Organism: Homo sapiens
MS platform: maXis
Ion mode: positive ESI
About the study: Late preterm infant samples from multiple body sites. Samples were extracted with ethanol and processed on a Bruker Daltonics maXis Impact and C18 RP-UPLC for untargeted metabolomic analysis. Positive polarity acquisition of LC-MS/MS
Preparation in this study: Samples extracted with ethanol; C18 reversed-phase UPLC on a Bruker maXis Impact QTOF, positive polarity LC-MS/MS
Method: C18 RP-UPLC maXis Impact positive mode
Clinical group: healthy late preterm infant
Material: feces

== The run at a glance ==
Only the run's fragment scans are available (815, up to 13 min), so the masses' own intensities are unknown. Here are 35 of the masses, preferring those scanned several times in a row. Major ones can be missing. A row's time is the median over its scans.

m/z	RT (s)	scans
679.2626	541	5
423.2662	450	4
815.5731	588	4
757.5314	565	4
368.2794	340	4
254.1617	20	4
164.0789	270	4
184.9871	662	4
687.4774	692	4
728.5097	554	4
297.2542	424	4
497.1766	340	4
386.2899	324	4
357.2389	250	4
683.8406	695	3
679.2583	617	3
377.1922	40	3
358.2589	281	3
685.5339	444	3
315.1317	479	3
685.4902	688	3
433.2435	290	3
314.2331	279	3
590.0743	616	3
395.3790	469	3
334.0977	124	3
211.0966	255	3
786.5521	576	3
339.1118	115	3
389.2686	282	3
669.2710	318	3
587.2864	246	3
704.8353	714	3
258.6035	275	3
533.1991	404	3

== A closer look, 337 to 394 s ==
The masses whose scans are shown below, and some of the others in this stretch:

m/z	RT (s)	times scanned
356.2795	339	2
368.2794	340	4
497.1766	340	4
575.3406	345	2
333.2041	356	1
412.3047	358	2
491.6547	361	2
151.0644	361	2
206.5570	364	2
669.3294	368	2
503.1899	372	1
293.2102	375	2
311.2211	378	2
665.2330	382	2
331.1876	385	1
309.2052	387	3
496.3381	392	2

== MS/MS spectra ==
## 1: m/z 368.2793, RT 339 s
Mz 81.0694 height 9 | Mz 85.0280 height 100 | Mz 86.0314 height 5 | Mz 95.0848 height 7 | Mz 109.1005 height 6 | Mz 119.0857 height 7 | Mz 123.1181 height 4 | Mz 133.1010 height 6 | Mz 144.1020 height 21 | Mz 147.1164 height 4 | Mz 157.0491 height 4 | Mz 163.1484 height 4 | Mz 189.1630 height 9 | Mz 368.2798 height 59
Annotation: Level 3: CAR 14:2 | C21H37NO4 | [M+H]+.
Assigned peaks:
  81.0694 C6H9+
  85.0280 C4H5O2+
  95.0848 C7H11+
  109.1005 C8H13+
  119.0857 C9H11+
  133.1010 C10H13+
  144.1020 C7H14NO2+
  147.1164 C11H15+
  163.1484 C12H19+
  189.1630 C14H21+ (loss of C7H17NO4)
  368.2798 precursor

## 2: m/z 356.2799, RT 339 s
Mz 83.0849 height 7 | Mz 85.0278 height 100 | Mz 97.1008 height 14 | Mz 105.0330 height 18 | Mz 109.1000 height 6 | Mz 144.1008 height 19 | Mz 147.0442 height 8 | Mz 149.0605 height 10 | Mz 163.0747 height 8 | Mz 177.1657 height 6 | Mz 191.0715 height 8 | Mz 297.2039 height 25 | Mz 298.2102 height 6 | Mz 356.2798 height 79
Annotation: CAR 13:1, C20H37NO4, [M+H]+; acylcarnitine by its class-specific fragments.
Assigned peaks:
  83.0849 C6H11+
  85.0278 C4H5O2+
  97.1008 C7H13+
  105.0330 C7H5O+
  109.1000 C8H13+
  144.1008 C7H14NO2+
  147.0442 C9H7O2+
  149.0605 C9H9O2+
  163.0747 C10H11O2+
  297.2039 C17H29O4+ (loss of C3H9N)
  356.2798 precursor

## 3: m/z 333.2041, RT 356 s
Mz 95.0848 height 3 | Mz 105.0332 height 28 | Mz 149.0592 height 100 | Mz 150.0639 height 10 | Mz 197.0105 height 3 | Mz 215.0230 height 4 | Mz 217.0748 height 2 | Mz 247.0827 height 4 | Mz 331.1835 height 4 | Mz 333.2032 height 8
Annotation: The ion is C18H30NaO4+. Another ion of the same compound would help confirm this. (p = 0.94).
Assigned peaks:
  105.0332 C7H5O+
  149.0592 C9H9O2+
  333.2032 precursor

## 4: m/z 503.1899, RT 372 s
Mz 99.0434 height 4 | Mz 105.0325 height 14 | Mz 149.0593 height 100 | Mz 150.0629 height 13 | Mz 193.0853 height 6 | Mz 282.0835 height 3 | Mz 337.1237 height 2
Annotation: Ion C26H31O10+, likely [M+H]+ of C26H30O10; structure open. (p = 0.98). Likely class: Benzene and substituted derivatives.
Assigned peaks:
  105.0325 C7H5O+
  149.0593 C9H9O2+
  193.0853 C11H13O3+
Possible structures for C26H30O10 [M+H]+ (probability):
  O=C(CCC(=O)OCCOCCOC(=O)c1ccccc1)OCCOCCOC(=O)c1ccccc1 (in silico) (0.22)
  none of these (0.78)

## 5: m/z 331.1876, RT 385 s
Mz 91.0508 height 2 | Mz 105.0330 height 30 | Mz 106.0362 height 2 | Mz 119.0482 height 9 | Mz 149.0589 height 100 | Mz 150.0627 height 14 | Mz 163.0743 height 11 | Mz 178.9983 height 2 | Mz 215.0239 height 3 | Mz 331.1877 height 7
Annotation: Tentatively 2-(2-heptoxyethoxy)ethyl benzoate, CCCCCCCOCCOCCOC(=O)c1ccccc1 (C18H28O4, [M+Na]+). (p = 0.58).
Assigned peaks:
  105.0330 C7H5O+
  119.0482 C8H7O+
  149.0589 C9H9O2+ (loss of C9H19NaO2)
  331.1877 precursor
Possible structures for C18H28O4 [M+Na]+ (probability):
  2-(2-heptoxyethoxy)ethyl benzoate, CCCCCCCOCCOCCOC(=O)c1ccccc1 (0.58)
  none of these (0.42)

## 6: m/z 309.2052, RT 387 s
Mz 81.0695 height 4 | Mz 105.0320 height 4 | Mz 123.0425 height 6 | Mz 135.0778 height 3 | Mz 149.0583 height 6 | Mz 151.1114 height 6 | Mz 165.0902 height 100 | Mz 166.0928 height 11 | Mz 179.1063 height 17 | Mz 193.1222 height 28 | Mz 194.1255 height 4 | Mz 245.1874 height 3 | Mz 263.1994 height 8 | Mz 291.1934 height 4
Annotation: Appears at about the same time as scan 5, and together they fit one molecule, C18H28O4, as [M+Na]+ there and [M+H]+ here. That would make the ion C18H29O4+.
Assigned peaks:
  123.0425 C7H7O2+ (loss of C11H22O2)
  149.0583 C9H9O2+ (loss of C9H20O2)
  151.1114 C10H15O+ (loss of C8H14O3)
  165.0902 C10H13O2+ (loss of C8H16O2)
  179.1063 C11H15O2+ (loss of C7H14O2)
  193.1222 C12H17O2+ (loss of C6H12O2)
  263.1994 C17H27O2+ (loss of CH2O2)
  291.1934 C18H27O3+ (loss of H2O)

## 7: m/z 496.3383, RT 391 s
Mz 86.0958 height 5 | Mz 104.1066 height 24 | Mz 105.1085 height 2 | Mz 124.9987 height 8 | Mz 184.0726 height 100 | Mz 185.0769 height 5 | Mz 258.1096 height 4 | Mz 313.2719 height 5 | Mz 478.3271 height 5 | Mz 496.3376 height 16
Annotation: lysophosphatidylcholine; LPC 16:0; C24H50NO7P; [M+H]+.
Assigned peaks:
  86.0958 C5H12N+
  104.1066 C5H14NO+
  124.9987 C2H6O4P+
  184.0726 C5H15NO4P+
  313.2719 C19H37O3+ (loss of C5H14NO4P)
  478.3271 C24H49NO6P+ (loss of H2O)
  496.3376 precursor

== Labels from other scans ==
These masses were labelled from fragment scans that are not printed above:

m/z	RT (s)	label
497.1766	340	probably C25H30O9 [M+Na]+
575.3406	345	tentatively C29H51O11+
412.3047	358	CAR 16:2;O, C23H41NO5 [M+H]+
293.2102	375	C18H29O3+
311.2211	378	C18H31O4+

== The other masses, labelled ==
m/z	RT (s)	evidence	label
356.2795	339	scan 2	CAR 13:1, C20H37NO4 [M+H]+
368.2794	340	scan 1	CAR 14:2, C21H37NO4 [M+H]+
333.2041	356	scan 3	probably C18H30NaO4+
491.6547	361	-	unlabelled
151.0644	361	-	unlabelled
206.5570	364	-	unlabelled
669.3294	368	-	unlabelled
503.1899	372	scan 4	probably C26H30O10 [M+H]+
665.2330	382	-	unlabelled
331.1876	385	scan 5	tentatively 2-(2-heptoxyethoxy)ethyl benzoate, C18H28O4 [M+Na]+, usually a lab contaminant
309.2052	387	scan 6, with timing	probably [M+H]+ of the molecule that gives 331.1876 (tentatively 2-(2-heptoxyethoxy)ethyl benzoate), usually a lab contaminant
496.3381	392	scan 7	LPC 16:0, C24H50NO7P [M+H]+

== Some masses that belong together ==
- At 385 s, 2 masses probably come from one molecule, tentatively 2-(2-heptoxyethoxy)ethyl benzoate (C18H28O4), usually a lab contaminant: 331.1876 [M+Na]+ and 309.2052 [M+H]+.